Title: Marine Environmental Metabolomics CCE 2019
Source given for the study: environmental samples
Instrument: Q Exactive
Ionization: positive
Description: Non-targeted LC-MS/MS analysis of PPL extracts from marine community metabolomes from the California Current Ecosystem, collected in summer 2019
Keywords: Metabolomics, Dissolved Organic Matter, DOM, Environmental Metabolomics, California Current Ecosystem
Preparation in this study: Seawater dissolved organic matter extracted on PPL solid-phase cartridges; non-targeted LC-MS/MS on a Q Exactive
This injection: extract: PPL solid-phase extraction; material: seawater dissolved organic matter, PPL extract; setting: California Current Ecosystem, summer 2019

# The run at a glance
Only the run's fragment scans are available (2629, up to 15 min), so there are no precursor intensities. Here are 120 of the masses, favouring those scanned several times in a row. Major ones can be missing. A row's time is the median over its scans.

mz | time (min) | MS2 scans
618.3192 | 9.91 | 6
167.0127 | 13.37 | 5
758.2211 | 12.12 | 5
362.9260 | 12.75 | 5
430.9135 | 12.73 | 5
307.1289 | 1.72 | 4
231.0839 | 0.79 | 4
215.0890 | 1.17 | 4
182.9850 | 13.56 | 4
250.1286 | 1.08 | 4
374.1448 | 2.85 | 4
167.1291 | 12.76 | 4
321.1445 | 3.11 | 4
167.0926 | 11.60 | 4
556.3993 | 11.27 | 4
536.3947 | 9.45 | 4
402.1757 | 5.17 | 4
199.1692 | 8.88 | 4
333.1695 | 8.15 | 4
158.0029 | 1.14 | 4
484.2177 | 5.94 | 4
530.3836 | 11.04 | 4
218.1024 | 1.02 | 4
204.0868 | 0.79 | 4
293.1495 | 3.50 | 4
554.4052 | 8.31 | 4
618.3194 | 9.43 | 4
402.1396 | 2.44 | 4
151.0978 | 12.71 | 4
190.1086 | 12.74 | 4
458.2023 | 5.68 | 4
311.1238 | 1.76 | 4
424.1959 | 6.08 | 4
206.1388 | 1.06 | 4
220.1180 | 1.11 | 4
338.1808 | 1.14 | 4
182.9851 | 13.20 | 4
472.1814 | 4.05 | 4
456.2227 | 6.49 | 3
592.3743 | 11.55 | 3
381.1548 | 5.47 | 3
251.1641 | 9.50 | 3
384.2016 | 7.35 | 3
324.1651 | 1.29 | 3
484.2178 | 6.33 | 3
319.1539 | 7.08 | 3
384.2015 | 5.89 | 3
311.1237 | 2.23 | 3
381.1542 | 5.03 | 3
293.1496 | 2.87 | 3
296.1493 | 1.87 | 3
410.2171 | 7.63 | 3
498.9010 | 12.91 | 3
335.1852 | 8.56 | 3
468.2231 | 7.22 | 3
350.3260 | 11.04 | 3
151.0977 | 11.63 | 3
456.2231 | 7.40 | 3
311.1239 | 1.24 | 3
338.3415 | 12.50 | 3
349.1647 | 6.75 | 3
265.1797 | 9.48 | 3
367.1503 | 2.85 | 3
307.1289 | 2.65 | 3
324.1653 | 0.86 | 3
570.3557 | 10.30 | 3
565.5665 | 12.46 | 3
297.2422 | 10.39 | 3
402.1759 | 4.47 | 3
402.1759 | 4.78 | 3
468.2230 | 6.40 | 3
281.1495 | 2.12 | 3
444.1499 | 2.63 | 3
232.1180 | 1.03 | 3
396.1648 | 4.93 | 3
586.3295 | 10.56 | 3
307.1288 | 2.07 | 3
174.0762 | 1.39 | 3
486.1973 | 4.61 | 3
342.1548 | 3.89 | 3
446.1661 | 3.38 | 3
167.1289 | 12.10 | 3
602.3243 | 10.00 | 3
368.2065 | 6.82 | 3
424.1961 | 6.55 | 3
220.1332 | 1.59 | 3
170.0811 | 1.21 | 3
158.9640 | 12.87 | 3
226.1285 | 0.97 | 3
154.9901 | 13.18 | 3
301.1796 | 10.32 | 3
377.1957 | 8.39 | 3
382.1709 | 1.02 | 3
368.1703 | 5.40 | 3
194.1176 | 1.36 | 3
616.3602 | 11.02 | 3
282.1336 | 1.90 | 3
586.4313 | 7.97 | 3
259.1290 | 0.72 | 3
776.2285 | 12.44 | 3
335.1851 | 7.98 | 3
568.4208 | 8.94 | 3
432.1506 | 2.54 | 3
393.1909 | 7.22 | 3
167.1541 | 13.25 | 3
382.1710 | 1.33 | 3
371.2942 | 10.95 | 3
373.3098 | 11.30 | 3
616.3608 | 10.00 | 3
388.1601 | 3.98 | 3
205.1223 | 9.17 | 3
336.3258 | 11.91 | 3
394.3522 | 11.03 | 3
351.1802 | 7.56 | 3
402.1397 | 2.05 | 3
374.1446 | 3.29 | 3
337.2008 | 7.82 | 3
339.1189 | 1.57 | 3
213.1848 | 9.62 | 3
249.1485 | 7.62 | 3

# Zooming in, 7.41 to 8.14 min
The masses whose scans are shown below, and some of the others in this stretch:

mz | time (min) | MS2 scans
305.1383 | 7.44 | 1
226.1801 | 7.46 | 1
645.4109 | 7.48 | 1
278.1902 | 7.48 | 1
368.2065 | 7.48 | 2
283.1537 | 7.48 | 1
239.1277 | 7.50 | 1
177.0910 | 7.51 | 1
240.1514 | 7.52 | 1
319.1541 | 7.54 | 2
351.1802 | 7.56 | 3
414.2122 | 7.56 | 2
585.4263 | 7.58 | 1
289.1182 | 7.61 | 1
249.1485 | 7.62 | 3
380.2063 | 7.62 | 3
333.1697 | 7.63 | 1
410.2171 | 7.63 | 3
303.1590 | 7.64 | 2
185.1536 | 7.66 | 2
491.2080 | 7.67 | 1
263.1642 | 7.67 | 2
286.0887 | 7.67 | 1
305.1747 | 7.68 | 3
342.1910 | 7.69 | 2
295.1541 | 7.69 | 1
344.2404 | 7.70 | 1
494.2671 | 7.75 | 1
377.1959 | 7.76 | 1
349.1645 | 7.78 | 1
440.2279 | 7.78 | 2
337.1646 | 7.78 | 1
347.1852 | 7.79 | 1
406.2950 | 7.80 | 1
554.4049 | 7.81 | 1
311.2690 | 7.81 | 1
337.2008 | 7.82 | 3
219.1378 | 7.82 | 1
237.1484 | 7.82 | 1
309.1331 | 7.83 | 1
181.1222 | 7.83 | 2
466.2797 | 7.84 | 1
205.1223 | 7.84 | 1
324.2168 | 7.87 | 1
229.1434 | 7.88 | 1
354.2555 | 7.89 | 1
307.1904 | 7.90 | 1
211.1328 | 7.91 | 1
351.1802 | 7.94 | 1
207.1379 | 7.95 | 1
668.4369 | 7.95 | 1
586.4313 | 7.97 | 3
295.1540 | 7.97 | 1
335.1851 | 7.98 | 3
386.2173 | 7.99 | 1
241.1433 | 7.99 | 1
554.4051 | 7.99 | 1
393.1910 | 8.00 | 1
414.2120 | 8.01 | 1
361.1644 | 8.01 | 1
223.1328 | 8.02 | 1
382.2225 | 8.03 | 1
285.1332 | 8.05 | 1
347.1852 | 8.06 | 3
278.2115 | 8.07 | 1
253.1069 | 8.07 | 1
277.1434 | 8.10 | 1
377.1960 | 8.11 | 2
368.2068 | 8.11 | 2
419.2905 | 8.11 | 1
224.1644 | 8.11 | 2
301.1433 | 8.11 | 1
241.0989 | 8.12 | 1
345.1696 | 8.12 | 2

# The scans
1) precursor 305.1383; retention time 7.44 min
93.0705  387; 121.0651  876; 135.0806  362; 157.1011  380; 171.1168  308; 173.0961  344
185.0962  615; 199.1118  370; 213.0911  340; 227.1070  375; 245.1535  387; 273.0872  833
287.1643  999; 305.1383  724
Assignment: Composition C17H21O5+; not identified further. Estimated probability 1.00.
Assigned peaks: m/z 93.0705 C7H9+ | m/z 121.0651 C8H9O+ (C9H12O4 lost) | m/z 135.0806 C9H11O+ (C8H10O4 lost) | m/z 171.1168 C13H15+ (C4H6O5 lost) | m/z 173.0961 C12H13O+ (C5H8O4 lost) | m/z 185.0962 C13H13O+ (C4H8O4 lost) | m/z 199.1118 C14H15O+ (C3H6O4 lost) | m/z 213.0911 C14H13O2+ (C3H8O3 lost) | m/z 227.1070 C15H15O2+ (C2H6O3 lost) | m/z 305.1383 C17H21O5+ (precursor)

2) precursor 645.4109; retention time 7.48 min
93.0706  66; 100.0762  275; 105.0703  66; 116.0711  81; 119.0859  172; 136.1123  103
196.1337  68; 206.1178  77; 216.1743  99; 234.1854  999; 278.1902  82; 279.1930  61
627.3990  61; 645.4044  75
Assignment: Best ion formula, uncertain: C36H57N2O8+. Estimated probability 0.57.
Assigned peaks: m/z 93.0706 C7H9+ | m/z 100.0762 C5H10NO+ | m/z 105.0703 C8H9+ | m/z 116.0711 C5H10NO2+ | m/z 119.0859 C9H11+ | m/z 136.1123 C9H14N+ | m/z 196.1337 C11H18NO2+ | m/z 206.1178 C12H16NO2+ | m/z 234.1854 C15H24NO+ | m/z 278.1902 C20H24N+ | m/z 279.1930 C12H27N2O5+
Possible structures for C36H56N2O8 [M+H]+ (probability): 0.38 CON=C1C=CC23CC24CCC2(C)C(C(C)C(OC(C)=O)C(=O)C(CNOC)C(C)CO)C(OC(C)=O)CC2(C)C4CCC3C1C | 0.62 other

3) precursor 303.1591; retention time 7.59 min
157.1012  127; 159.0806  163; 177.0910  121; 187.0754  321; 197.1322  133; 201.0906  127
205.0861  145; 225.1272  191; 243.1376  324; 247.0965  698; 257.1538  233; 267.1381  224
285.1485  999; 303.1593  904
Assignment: Composition C18H23O4+; not identified further. Estimated probability 1.00.
Assigned peaks: m/z 159.0806 C11H11O+ (C7H12O3 lost) | m/z 177.0910 C11H13O2+ (C7H10O2 lost) | m/z 187.0754 C12H11O2+ (C6H12O2 lost) | m/z 197.1322 C15H17+ (C3H6O4 lost) | m/z 205.0861 C12H13O3+ (C6H10O lost) | m/z 225.1272 C16H17O+ (C2H6O3 lost) | m/z 247.0965 C14H15O4+ (C4H8 lost) | m/z 257.1538 C17H21O2+ (CH2O2 lost) | m/z 267.1381 C18H19O2+ (2 H2O lost) | m/z 285.1485 C18H21O3+ (H2O lost) | m/z 303.1593 C18H23O4+ (precursor)

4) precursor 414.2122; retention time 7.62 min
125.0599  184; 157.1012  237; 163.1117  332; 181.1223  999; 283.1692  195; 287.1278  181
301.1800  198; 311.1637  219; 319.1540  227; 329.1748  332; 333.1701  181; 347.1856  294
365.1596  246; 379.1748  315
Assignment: Likely formula C20H28O8 ([M+NH4]+, ion C20H32NO8+). Estimated probability 0.97.
Assigned peaks: m/z 125.0599 C7H9O2+ | m/z 163.1117 C11H15O+ | m/z 181.1223 C11H17O2+ | m/z 287.1278 C17H19O4+ | m/z 301.1800 C19H25O3+ | m/z 319.1540 C18H23O5+ | m/z 333.1701 C19H25O5+ | m/z 365.1596 C19H25O7+

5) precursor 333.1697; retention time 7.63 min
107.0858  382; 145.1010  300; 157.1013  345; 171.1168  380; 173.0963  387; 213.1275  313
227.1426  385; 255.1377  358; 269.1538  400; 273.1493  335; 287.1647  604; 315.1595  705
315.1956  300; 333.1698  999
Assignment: Composition C19H25O5+; not identified further. Estimated probability 1.00.
Assigned peaks: m/z 107.0858 C8H11+ | m/z 171.1168 C13H15+ (C6H10O5 lost) | m/z 173.0963 C12H13O+ (C7H12O4 lost) | m/z 213.1275 C15H17O+ (C4H8O4 lost) | m/z 269.1538 C18H21O2+ (CH2O2 + H2O lost) | m/z 273.1493 C17H21O3+ (C2H4O2 lost) | m/z 287.1647 C18H23O3+ (CH2O2 lost) | m/z 315.1595 C19H23O4+ (H2O lost) | m/z 333.1698 C19H25O5+ (precursor)

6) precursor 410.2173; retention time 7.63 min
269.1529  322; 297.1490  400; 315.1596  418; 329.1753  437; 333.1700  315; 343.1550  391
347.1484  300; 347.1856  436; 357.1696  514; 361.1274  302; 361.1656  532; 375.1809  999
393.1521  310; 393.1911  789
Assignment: Likely formula C21H28O7 ([M+NH4]+, ion C21H32NO7+). Estimated probability 0.96.
Assigned peaks: m/z 297.1490 C19H21O3+ | m/z 315.1596 C19H23O4+ | m/z 329.1753 C20H25O4+ | m/z 333.1700 C19H25O5+ (C2H7NO2 lost) | m/z 343.1550 C20H23O5+ | m/z 347.1856 C20H27O5+ (CH5NO2 lost) | m/z 357.1696 C21H25O5+ (2 H2O + NH3 lost) | m/z 361.1656 C20H25O6+ | m/z 375.1809 C21H27O6+ (H2O + NH3 lost) | m/z 393.1911 C21H29O7+ (NH3 lost)

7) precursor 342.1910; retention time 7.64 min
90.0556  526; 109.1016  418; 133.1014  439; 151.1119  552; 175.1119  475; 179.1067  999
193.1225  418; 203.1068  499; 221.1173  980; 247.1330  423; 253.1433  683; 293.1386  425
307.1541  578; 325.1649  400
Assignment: Composition C17H28NO6+; not identified further. Estimated probability 0.97.
Assigned peaks: m/z 90.0556 C3H8NO2+ | m/z 109.1016 C8H13+ | m/z 151.1119 C10H15O+ (C7H13NO5 lost) | m/z 175.1119 C12H15O+ (C5H13NO5 lost) | m/z 179.1067 C11H15O2+ (C6H13NO4 lost) | m/z 193.1225 C12H17O2+ (C5H11NO4 lost) | m/z 221.1173 C13H17O3+ (C4H11NO3 lost) | m/z 247.1330 C15H19O3+ | m/z 253.1433 C14H21O4+ (C3H7NO2 lost) | m/z 293.1386 C16H21O5+ | m/z 307.1541 C17H23O5+ (H2O + NH3 lost) | m/z 325.1649 C17H25O6+ (NH3 lost)

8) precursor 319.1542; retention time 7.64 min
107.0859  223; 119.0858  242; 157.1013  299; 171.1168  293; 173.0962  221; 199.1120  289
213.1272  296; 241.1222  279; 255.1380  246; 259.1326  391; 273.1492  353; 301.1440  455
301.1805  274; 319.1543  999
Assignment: Composition C18H23O5+; not identified further. Estimated probability 0.99.
Assigned peaks: m/z 107.0859 C8H11+ | m/z 119.0858 C9H11+ | m/z 171.1168 C13H15+ (C5H8O5 lost) | m/z 173.0962 C12H13O+ (C6H10O4 lost) | m/z 199.1120 C14H15O+ (C4H8O4 lost) | m/z 213.1272 C15H17O+ (C3H6O4 lost) | m/z 241.1222 C16H17O2+ (C2H6O3 lost) | m/z 255.1380 C17H19O2+ (CH2O2 + H2O lost) | m/z 273.1492 C17H21O3+ (CH2O2 lost) | m/z 301.1440 C18H21O4+ (H2O lost) | m/z 319.1543 C18H23O5+ (precursor)

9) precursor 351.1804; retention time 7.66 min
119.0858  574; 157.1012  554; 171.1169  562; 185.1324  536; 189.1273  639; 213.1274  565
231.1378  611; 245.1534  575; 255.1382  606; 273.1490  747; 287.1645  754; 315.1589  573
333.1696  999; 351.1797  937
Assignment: Likely formula C19H26O6 ([M+H]+, ion C19H27O6+). Estimated probability 0.89.
Assigned peaks: m/z 119.0858 C9H11+ | m/z 171.1169 C13H15+ (C6H12O6 lost) | m/z 185.1324 C14H17+ (C5H10O6 lost) | m/z 189.1273 C13H17O+ (C6H10O5 lost) | m/z 213.1274 C15H17O+ (C4H10O5 lost) | m/z 231.1378 C15H19O2+ (C4H8O4 lost) | m/z 245.1534 C16H21O2+ (C3H6O4 lost) | m/z 255.1382 C17H19O2+ | m/z 273.1490 C17H21O3+ (C2H6O3 lost) | m/z 287.1645 C18H23O3+ (CH2O2 + H2O lost) | m/z 333.1696 C19H25O5+ (H2O lost) | m/z 351.1797 C19H27O6+ (precursor)

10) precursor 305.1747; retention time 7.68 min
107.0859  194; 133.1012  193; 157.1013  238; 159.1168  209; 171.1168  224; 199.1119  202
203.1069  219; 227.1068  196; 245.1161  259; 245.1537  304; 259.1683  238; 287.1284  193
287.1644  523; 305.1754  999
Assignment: Composition C18H25O4+; not identified further. Estimated probability 1.00.
Assigned peaks: m/z 107.0859 C8H11+ (C10H14O4 lost) | m/z 159.1168 C12H15+ (C6H10O4 lost) | m/z 171.1168 C13H15+ (C5H10O4 lost) | m/z 199.1119 C14H15O+ (C4H10O3 lost) | m/z 203.1069 C13H15O2+ (C5H10O2 lost) | m/z 227.1068 C15H15O2+ | m/z 245.1537 C16H21O2+ (C2H4O2 lost) | m/z 287.1644 C18H23O3+ (H2O lost) | m/z 305.1754 C18H25O4+ (precursor)

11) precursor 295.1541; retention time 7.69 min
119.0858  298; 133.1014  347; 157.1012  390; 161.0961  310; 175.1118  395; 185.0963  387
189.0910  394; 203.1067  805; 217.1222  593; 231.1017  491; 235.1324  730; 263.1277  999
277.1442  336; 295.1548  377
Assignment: Composition C16H23O5+; not identified further. Estimated probability 1.00.
Assigned peaks: m/z 119.0858 C9H11+ (C7H12O5 lost) | m/z 161.0961 C11H13O+ (C5H10O4 lost) | m/z 175.1118 C12H15O+ (C4H8O4 lost) | m/z 185.0963 C13H13O+ | m/z 189.0910 C12H13O2+ (C4H10O3 lost) | m/z 203.1067 C13H15O2+ (C3H8O3 lost) | m/z 217.1222 C14H17O2+ (C2H6O3 lost) | m/z 231.1017 C14H15O3+ | m/z 263.1277 C15H19O4+ (CH4O lost) | m/z 277.1442 C16H21O4+ (H2O lost) | m/z 295.1548 C16H23O5+ (precursor)

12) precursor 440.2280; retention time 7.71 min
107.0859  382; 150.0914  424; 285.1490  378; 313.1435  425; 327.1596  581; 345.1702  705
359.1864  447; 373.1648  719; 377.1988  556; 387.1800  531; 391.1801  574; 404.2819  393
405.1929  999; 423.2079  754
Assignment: Composition C22H34NO8+; not identified further. Estimated probability 1.00.
Assigned peaks: m/z 107.0859 C8H11+ | m/z 150.0914 C9H12NO+ | m/z 313.1435 C19H21O4+ | m/z 327.1596 C20H23O4+ | m/z 345.1702 C20H25O5+ | m/z 359.1864 C21H27O5+ | m/z 373.1648 C21H25O6+ | m/z 405.1929 C22H29O7+ (H2O + NH3 lost)

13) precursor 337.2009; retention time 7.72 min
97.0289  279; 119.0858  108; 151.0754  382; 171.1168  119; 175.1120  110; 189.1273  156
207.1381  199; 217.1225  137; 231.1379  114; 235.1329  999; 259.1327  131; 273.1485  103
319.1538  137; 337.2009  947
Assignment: Composition C19H29O5+; not identified further. Estimated probability 0.99.
Assigned peaks: m/z 97.0289 C5H5O2+ | m/z 119.0858 C9H11+ | m/z 151.0754 C9H11O2+ (C10H18O3 lost) | m/z 171.1168 C13H15+ (C6H14O5 lost) | m/z 175.1120 C12H15O+ (C7H14O4 lost) | m/z 189.1273 C13H17O+ (C6H12O4 lost) | m/z 207.1381 C13H19O2+ (C6H10O3 lost) | m/z 217.1225 C14H17O2+ (C5H12O3 lost) | m/z 231.1379 C15H19O2+ (C4H10O3 lost) | m/z 235.1329 C14H19O3+ (C5H10O2 lost) | m/z 273.1485 C17H21O3+ | m/z 337.2009 C19H29O5+ (precursor)

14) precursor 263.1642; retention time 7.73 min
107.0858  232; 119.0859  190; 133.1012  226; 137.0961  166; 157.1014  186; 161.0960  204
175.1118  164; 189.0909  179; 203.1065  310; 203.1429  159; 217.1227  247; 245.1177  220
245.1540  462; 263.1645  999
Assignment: Composition C16H23O3+; not identified further. Estimated probability 1.00.
Assigned peaks: m/z 107.0858 C8H11+ (C8H12O3 lost) | m/z 119.0859 C9H11+ (C7H12O3 lost) | m/z 137.0961 C9H13O+ (C7H10O2 lost) | m/z 161.0960 C11H13O+ (C5H10O2 lost) | m/z 175.1118 C12H15O+ (C4H8O2 lost) | m/z 189.0909 C12H13O2+ (C4H10O lost) | m/z 203.1065 C13H15O2+ (C3H8O lost) | m/z 203.1429 C14H19O+ (C2H4O2 lost) | m/z 217.1227 C14H17O2+ (C2H6O lost) | m/z 245.1540 C16H21O2+ (H2O lost) | m/z 263.1645 C16H23O3+ (precursor)

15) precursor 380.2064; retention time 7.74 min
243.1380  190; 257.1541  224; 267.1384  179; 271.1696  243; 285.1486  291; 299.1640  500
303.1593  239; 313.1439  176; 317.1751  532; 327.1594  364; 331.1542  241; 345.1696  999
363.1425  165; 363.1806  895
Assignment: Likely formula C20H26O6 ([M+NH4]+, ion C20H30NO6+). Estimated probability 0.97.
Assigned peaks: m/z 243.1380 C16H19O2+ (C4H11NO4 lost) | m/z 257.1541 C17H21O2+ (C3H9NO4 lost) | m/z 267.1384 C18H19O2+ | m/z 271.1696 C18H23O2+ (C2H7NO4 lost) | m/z 285.1486 C18H21O3+ | m/z 303.1593 C18H23O4+ (C2H7NO2 lost) | m/z 313.1439 C19H21O4+ | m/z 317.1751 C19H25O4+ (CH5NO2 lost) | m/z 327.1594 C20H23O4+ (2 H2O + NH3 lost) | m/z 331.1542 C19H23O5+ | m/z 345.1696 C20H25O5+ (H2O + NH3 lost) | m/z 363.1806 C20H27O6+ (NH3 lost)

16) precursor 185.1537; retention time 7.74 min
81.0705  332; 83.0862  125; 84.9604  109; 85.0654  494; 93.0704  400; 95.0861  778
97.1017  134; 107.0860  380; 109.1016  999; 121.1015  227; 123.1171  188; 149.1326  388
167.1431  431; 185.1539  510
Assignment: Likely formula C11H20O2 ([M+H]+, ion C11H21O2+). Estimated probability 0.89.
Assigned peaks: m/z 81.0705 C6H9+ (C5H12O2 lost) | m/z 83.0862 C6H11+ (C5H10O2 lost) | m/z 85.0654 C5H9O+ (C6H12O lost) | m/z 93.0704 C7H9+ | m/z 95.0861 C7H11+ (C4H10O2 lost) | m/z 97.1017 C7H13+ (C4H8O2 lost) | m/z 107.0860 C8H11+ | m/z 109.1016 C8H13+ (C3H8O2 lost) | m/z 123.1171 C9H15+ (C2H6O2 lost) | m/z 149.1326 C11H17+ (2 H2O lost) | m/z 167.1431 C11H19O+ (H2O lost) | m/z 185.1539 C11H21O2+ (precursor)

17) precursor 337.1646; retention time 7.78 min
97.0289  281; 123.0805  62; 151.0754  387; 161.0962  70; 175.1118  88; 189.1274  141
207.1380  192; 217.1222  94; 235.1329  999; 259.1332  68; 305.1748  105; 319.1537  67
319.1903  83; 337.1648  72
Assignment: Composition C18H25O6+; not identified further. Estimated probability 0.98.
Assigned peaks: m/z 97.0289 C5H5O2+ | m/z 123.0805 C8H11O+ | m/z 151.0754 C9H11O2+ (C9H14O4 lost) | m/z 161.0962 C11H13O+ (C7H12O5 lost) | m/z 175.1118 C12H15O+ (C6H10O5 lost) | m/z 189.1274 C13H17O+ (C5H8O5 lost) | m/z 207.1380 C13H19O2+ (C5H6O4 lost) | m/z 217.1222 C14H17O2+ (C4H8O4 lost) | m/z 235.1329 C14H19O3+ (C4H6O3 lost) | m/z 259.1332 C16H19O3+ (C2H6O3 lost) | m/z 337.1648 C18H25O6+ (precursor)

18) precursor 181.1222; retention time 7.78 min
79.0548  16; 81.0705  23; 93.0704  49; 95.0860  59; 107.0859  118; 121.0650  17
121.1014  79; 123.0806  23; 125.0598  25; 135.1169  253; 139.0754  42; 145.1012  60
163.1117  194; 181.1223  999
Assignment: C11H16O2, seen as [M+H]+. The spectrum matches Dihydroactinidiolide, CC1(C)CCCC2(C)OC(=O)C=C12 (MSI level 2). (Organoheterocyclic compounds > Benzofurans).
Assigned peaks: m/z 79.0548 C6H7+ (C5H10O2 lost) | m/z 81.0705 C6H9+ (C5H8O2 lost) | m/z 93.0704 C7H9+ (C4H8O2 lost) | m/z 95.0860 C7H11+ (C4H6O2 lost) | m/z 107.0859 C8H11+ (C3H6O2 lost) | m/z 121.0650 C8H9O+ (C3H8O lost) | m/z 123.0806 C8H11O+ (C3H6O lost) | m/z 125.0598 C7H9O2+ (C4H8 lost) | m/z 135.1169 C10H15+ (CH2O2 lost) | m/z 139.0754 C8H11O2+ (C3H6 lost) | m/z 163.1117 C11H15O+ (H2O lost) | m/z 181.1223 C11H17O2+ (precursor)

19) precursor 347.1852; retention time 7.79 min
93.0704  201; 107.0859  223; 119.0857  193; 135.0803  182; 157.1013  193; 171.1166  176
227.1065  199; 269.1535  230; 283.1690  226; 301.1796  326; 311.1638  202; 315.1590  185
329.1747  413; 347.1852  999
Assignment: Composition C20H27O5+; not identified further. Estimated probability 1.00.
Assigned peaks: m/z 93.0704 C7H9+ | m/z 107.0859 C8H11+ | m/z 119.0857 C9H11+ | m/z 135.0803 C9H11O+ | m/z 171.1166 C13H15+ (C7H12O5 lost) | m/z 227.1065 C15H15O2+ (C5H12O3 lost) | m/z 269.1535 C18H21O2+ (C2H6O3 lost) | m/z 315.1590 C19H23O4+ (CH4O lost) | m/z 329.1747 C20H25O4+ (H2O lost) | m/z 347.1852 C20H27O5+ (precursor)
Possible structures (probability): 0.11 Amarolide, CC1CC(O)C(=O)C2(C)C1CC1OC(=O)CC3C(C)C(=O)C(O)C2C13C as [M+H-H2O]+ | 0.03 CC1=CC(=O)CC2(C)C1CC1OC(=O)CC3(O)C4(C)OC4CC2C13C as [M+H]+ | 0.86 other

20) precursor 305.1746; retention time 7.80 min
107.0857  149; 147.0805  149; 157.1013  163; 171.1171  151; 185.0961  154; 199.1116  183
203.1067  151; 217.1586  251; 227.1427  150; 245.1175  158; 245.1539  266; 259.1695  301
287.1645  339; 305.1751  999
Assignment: Composition C18H25O4+; not identified further. Estimated probability 1.00.
Assigned peaks: m/z 107.0857 C8H11+ (C10H14O4 lost) | m/z 147.0805 C10H11O+ (C8H14O3 lost) | m/z 171.1171 C13H15+ (C5H10O4 lost) | m/z 185.0961 C13H13O+ (C5H12O3 lost) | m/z 199.1116 C14H15O+ (C4H10O3 lost) | m/z 203.1067 C13H15O2+ (C5H10O2 lost) | m/z 217.1586 C15H21O+ (C3H4O3 lost) | m/z 245.1175 C15H17O3+ (C3H8O lost) | m/z 245.1539 C16H21O2+ (C2H4O2 lost) | m/z 259.1695 C17H23O2+ (CH2O2 lost) | m/z 287.1645 C18H23O3+ (H2O lost) | m/z 305.1751 C18H25O4+ (precursor)

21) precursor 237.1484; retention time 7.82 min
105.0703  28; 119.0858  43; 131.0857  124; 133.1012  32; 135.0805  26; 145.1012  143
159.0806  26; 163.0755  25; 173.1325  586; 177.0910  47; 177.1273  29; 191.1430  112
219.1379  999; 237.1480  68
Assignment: Likely formula C14H20O3 ([M+H]+, ion C14H21O3+). Estimated probability 0.97.
Assigned peaks: m/z 119.0858 C9H11+ (C5H10O3 lost) | m/z 131.0857 C10H11+ (C4H10O3 lost) | m/z 173.1325 C13H17+ (CH2O2 + H2O lost) | m/z 177.0910 C11H13O2+ (C3H8O lost) | m/z 191.1430 C13H19O+ (CH2O2 lost) | m/z 219.1379 C14H19O2+ (H2O lost) | m/z 237.1480 C14H21O3+ (precursor)

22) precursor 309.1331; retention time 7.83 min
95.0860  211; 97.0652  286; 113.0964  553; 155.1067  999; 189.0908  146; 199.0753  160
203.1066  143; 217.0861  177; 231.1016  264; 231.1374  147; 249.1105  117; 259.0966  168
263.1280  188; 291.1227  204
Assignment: Likely formula C16H20O6 ([M+H]+, ion C16H21O6+). Estimated probability 0.85.
Assigned peaks: m/z 95.0860 C7H11+ | m/z 97.0652 C6H9O+ | m/z 113.0964 C7H13O+ (C9H8O5 lost) | m/z 155.1067 C9H15O2+ (C7H6O4 lost) | m/z 189.0908 C12H13O2+ (C4H8O4 lost) | m/z 199.0753 C13H11O2+ | m/z 203.1066 C13H15O2+ (C3H6O4 lost) | m/z 217.0861 C13H13O3+ (C3H8O3 lost) | m/z 231.1016 C14H15O3+ (C2H6O3 lost) | m/z 259.0966 C15H15O4+ | m/z 263.1280 C15H19O4+ (CH2O2 lost) | m/z 291.1227 C16H19O5+ (H2O lost)

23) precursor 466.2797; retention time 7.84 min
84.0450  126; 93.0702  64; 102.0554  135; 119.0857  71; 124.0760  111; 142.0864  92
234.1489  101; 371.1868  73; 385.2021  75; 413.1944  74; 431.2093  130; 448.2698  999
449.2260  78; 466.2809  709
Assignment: Composition C25H40NO7+; not identified further. Estimated probability 1.00.
Assigned peaks: m/z 84.0450 C4H6NO+ | m/z 93.0702 C7H9+ | m/z 102.0554 C4H8NO2+ | m/z 119.0857 C9H11+ | m/z 124.0760 C7H10NO+ | m/z 142.0864 C7H12NO2+ | m/z 234.1489 C14H20NO2+ | m/z 371.1868 C22H27O5+ | m/z 385.2021 C23H29O5+ | m/z 448.2698 C25H38NO6+ (H2O lost) | m/z 466.2809 C25H40NO7+ (precursor)

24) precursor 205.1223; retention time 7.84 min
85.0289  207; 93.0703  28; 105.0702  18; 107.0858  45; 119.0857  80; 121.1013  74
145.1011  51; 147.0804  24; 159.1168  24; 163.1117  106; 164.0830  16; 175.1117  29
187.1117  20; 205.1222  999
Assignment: Composition C13H17O2+; not identified further. Estimated probability 1.00.
Assigned peaks: m/z 85.0289 C4H5O2+ (C9H12 lost) | m/z 93.0703 C7H9+ (C6H8O2 lost) | m/z 105.0702 C8H9+ (C5H8O2 lost) | m/z 107.0858 C8H11+ (C5H6O2 lost) | m/z 119.0857 C9H11+ (C4H6O2 lost) | m/z 147.0804 C10H11O+ (C3H6O lost) | m/z 159.1168 C12H15+ (CH2O2 lost) | m/z 163.1117 C11H15O+ (C2H2O lost) | m/z 175.1117 C12H15O+ (CH2O lost) | m/z 187.1117 C13H15O+ (H2O lost) | m/z 205.1222 C13H17O2+ (precursor)

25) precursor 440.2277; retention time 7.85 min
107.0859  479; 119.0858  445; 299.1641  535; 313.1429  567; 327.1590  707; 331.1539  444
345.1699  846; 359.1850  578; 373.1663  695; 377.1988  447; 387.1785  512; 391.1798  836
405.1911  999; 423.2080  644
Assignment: Likely formula C22H30O8 ([M+NH4]+, ion C22H34NO8+). Estimated probability 0.95.
Assigned peaks: m/z 107.0859 C8H11+ | m/z 119.0858 C9H11+ | m/z 299.1641 C19H23O3+ | m/z 327.1590 C20H23O4+ | m/z 345.1699 C20H25O5+ | m/z 373.1663 C21H25O6+ | m/z 405.1911 C22H29O7+ (H2O + NH3 lost)

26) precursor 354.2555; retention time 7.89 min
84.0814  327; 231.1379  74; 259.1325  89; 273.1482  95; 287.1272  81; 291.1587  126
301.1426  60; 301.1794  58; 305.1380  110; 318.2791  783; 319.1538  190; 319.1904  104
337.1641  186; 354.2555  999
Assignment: Precursor loses HCl to 318.2791. Small ions: 84.0814 C5H10N+.

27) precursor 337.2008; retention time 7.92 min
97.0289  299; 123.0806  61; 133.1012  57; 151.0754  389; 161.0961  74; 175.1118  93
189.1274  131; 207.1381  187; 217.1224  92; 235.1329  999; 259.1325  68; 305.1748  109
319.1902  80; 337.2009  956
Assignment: Composition C19H29O5+; not identified further. Estimated probability 1.00.
Assigned peaks: m/z 97.0289 C5H5O2+ | m/z 123.0806 C8H11O+ | m/z 151.0754 C9H11O2+ (C10H18O3 lost) | m/z 161.0961 C11H13O+ (C8H16O4 lost) | m/z 175.1118 C12H15O+ (C7H14O4 lost) | m/z 189.1274 C13H17O+ (C6H12O4 lost) | m/z 207.1381 C13H19O2+ (C6H10O3 lost) | m/z 217.1224 C14H17O2+ (C5H12O3 lost) | m/z 235.1329 C14H19O3+ (C5H10O2 lost) | m/z 305.1748 C18H25O4+ (CH4O lost) | m/z 337.2009 C19H29O5+ (precursor)

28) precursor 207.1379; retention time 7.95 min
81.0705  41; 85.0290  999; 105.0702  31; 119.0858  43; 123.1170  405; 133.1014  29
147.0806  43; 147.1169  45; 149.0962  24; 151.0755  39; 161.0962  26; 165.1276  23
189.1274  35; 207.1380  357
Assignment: Composition C13H19O2+; not identified further. Estimated probability 1.00.
Assigned peaks: m/z 81.0705 C6H9+ (C7H10O2 lost) | m/z 85.0290 C4H5O2+ (C9H14 lost) | m/z 119.0858 C9H11+ (C4H8O2 lost) | m/z 123.1170 C9H15+ (C4H4O2 lost) | m/z 147.0806 C10H11O+ (C3H8O lost) | m/z 147.1169 C11H15+ (C2H4O2 lost) | m/z 207.1380 C13H19O2+ (precursor)

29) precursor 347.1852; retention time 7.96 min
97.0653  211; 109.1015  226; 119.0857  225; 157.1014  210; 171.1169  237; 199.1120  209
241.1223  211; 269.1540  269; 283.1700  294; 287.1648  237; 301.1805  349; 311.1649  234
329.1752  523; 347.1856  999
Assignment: Composition C20H27O5+; not identified further. Estimated probability 1.00.
Assigned peaks: m/z 97.0653 C6H9O+ | m/z 109.1015 C8H13+ | m/z 119.0857 C9H11+ | m/z 171.1169 C13H15+ (C7H12O5 lost) | m/z 199.1120 C14H15O+ (C6H12O4 lost) | m/z 241.1223 C16H17O2+ (C4H10O3 lost) | m/z 269.1540 C18H21O2+ (C2H6O3 lost) | m/z 283.1700 C19H23O2+ (CH2O2 + H2O lost) | m/z 287.1648 C18H23O3+ (C2H4O2 lost) | m/z 301.1805 C19H25O3+ (CH2O2 lost) | m/z 311.1649 C20H23O3+ (2 H2O lost) | m/z 329.1752 C20H25O4+ (H2O lost) | m/z 347.1856 C20H27O5+ (precursor)

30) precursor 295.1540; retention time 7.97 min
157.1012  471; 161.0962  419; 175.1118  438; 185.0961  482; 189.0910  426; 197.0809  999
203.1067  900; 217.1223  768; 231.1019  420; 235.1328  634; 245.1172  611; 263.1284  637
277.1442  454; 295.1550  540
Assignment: Likely formula C16H22O5 ([M+H]+, ion C16H23O5+). Estimated probability 0.78.
Assigned peaks: m/z 161.0962 C11H13O+ (C5H10O4 lost) | m/z 175.1118 C12H15O+ (C4H8O4 lost) | m/z 185.0961 C13H13O+ | m/z 189.0910 C12H13O2+ (C4H10O3 lost) | m/z 197.0809 C10H13O4+ (C6H10O lost) | m/z 203.1067 C13H15O2+ (C3H8O3 lost) | m/z 217.1223 C14H17O2+ (C2H6O3 lost) | m/z 231.1019 C14H15O3+ | m/z 235.1328 C14H19O3+ (C2H4O2 lost) | m/z 245.1172 C15H17O3+ | m/z 263.1284 C15H19O4+ (CH4O lost) | m/z 277.1442 C16H21O4+ (H2O lost) | m/z 295.1550 C16H23O5+ (precursor)
Possible structures for C16H22O5 [M+H]+ (probability): 0.25 COC1=C(OC)C(=O)C(CC=C(C)CCCO)=C(C)C1=O | 0.75 other

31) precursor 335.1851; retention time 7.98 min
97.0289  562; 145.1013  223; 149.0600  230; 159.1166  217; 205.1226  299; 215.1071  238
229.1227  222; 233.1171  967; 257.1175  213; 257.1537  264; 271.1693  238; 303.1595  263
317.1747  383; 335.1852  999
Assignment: Composition C19H27O5+; not identified further. Estimated probability 1.00.
Assigned peaks: m/z 97.0289 C5H5O2+ | m/z 149.0600 C9H9O2+ (C10H18O3 lost) | m/z 159.1166 C12H15+ (C7H12O5 lost) | m/z 205.1226 C13H17O2+ (C6H10O3 lost) | m/z 215.1071 C14H15O2+ (C5H12O3 lost) | m/z 229.1227 C15H17O2+ (C4H10O3 lost) | m/z 233.1171 C14H17O3+ (C5H10O2 lost) | m/z 257.1175 C16H17O3+ | m/z 257.1537 C17H21O2+ (C2H6O3 lost) | m/z 271.1693 C18H23O2+ (CH2O2 + H2O lost) | m/z 303.1595 C18H23O4+ (CH4O lost) | m/z 317.1747 C19H25O4+ (H2O lost) | m/z 335.1852 C19H27O5+ (precursor)

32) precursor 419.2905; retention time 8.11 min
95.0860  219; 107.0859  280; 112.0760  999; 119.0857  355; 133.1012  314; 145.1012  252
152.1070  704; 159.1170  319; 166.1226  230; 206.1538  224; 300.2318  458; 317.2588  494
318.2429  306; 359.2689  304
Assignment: Likely formula C24H38N2O4 ([M+H]+, ion C24H39N2O4+). Estimated probability 0.86.
Assigned peaks: m/z 95.0860 C7H11+ | m/z 107.0859 C8H11+ | m/z 112.0760 C6H10NO+ | m/z 119.0857 C9H11+ | m/z 152.1070 C9H14NO+ | m/z 159.1170 C12H15+ | m/z 166.1226 C10H16NO+ | m/z 206.1538 C13H20NO+ | m/z 317.2588 C20H33N2O+ (C4H6O3 lost) | m/z 318.2429 C20H32NO2+ (C4H7NO2 lost)

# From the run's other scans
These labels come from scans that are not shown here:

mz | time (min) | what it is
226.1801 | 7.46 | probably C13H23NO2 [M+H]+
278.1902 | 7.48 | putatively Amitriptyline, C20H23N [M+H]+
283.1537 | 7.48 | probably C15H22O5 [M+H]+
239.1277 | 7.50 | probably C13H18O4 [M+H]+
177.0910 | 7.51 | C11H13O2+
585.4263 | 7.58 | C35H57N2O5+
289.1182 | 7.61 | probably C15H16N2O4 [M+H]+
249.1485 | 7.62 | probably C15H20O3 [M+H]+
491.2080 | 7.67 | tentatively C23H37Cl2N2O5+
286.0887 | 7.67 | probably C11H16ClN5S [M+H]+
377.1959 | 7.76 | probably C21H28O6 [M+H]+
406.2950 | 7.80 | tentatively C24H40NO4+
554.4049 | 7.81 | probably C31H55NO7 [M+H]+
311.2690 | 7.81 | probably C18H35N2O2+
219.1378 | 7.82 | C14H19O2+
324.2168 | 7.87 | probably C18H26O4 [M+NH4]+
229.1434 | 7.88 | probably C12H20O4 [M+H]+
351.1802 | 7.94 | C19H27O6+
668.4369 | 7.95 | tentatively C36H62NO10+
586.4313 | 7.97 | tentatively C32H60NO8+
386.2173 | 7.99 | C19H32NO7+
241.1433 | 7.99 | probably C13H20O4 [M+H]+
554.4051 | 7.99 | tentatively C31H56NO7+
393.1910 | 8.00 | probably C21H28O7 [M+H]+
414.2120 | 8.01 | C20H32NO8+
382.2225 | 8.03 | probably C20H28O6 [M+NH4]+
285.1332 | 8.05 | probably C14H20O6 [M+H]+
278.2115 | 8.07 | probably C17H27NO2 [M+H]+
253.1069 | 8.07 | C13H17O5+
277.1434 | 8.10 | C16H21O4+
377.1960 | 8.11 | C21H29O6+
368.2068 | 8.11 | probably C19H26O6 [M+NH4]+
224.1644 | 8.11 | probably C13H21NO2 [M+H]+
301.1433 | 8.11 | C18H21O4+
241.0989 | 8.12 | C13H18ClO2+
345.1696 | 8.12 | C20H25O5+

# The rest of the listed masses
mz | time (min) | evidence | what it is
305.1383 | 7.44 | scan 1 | C17H21O5+
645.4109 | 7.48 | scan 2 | tentatively C36H57N2O8+
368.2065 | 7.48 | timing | probably [M+NH4]+ of the molecule that gives 351.1802 (C19H26O6)
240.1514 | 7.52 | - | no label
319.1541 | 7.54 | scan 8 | C18H23O5+
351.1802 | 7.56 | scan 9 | probably C19H26O6 [M+H]+
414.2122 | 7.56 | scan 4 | probably C20H28O8 [M+NH4]+
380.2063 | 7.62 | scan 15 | probably C20H26O6 [M+NH4]+
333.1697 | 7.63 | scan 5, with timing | probably [M+H-H2O]+ of the molecule that gives 351.1802 (C19H26O6)
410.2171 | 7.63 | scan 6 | probably C21H28O7 [M+NH4]+
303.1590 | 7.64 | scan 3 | C18H23O4+
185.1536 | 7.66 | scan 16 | probably C11H20O2 [M+H]+
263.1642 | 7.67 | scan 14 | C16H23O3+
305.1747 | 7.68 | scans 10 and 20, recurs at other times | C18H25O4+ (perhaps background, or a peak's tail)
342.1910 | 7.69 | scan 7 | C17H28NO6+
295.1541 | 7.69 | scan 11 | C16H23O5+
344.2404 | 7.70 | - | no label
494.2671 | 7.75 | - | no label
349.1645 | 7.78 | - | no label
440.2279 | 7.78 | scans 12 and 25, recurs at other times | probably C22H30O8 [M+NH4]+ (perhaps background, or a peak's tail)
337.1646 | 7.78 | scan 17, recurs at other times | C18H25O6+ (perhaps background, or a peak's tail)
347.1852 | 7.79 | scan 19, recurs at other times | C20H27O5+ (perhaps background, or a peak's tail)
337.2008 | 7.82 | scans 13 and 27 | C19H29O5+
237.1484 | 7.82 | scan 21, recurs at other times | probably C14H20O3 [M+H]+ (perhaps background, or a peak's tail)
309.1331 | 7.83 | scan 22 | probably C16H20O6 [M+H]+
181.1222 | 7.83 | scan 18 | putatively Dihydroactinidiolide, C11H16O2 [M+H]+
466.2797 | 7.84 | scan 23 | C25H40NO7+
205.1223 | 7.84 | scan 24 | C13H17O2+
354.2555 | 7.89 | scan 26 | no label
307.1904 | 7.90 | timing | probably [M+H]+ of the molecule that gives 324.2168 (C18H26O4)
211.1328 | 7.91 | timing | probably [M+H-H2O]+ of the molecule that gives 229.1434 (C12H20O4)
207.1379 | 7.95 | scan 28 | C13H19O2+
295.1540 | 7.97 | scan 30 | probably C16H22O5 [M+H]+
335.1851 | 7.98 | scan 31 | C19H27O5+
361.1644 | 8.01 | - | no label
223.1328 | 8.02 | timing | probably [M+H-H2O]+ of the molecule that gives 241.1433 (C13H20O4)
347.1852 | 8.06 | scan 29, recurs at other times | C20H27O5+ (perhaps background, or a peak's tail)
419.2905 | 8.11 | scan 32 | probably C24H38N2O4 [M+H]+

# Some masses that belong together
- At 7.56 min, 3 masses probably come from one molecule, C19H26O6: 351.1802 [M+H]+, 368.2065 [M+NH4]+ and 333.1697 [M+H-H2O]+.
- At 7.87 min, 2 masses probably come from one molecule, C18H26O4: 324.2168 [M+NH4]+ and 307.1904 [M+H]+.
- At 7.88 min, 2 masses probably come from one molecule, C12H20O4: 229.1434 [M+H]+ and 211.1328 [M+H-H2O]+.
- At 7.99 min, 2 masses probably come from one molecule, C13H20O4: 241.1433 [M+H]+ and 223.1328 [M+H-H2O]+.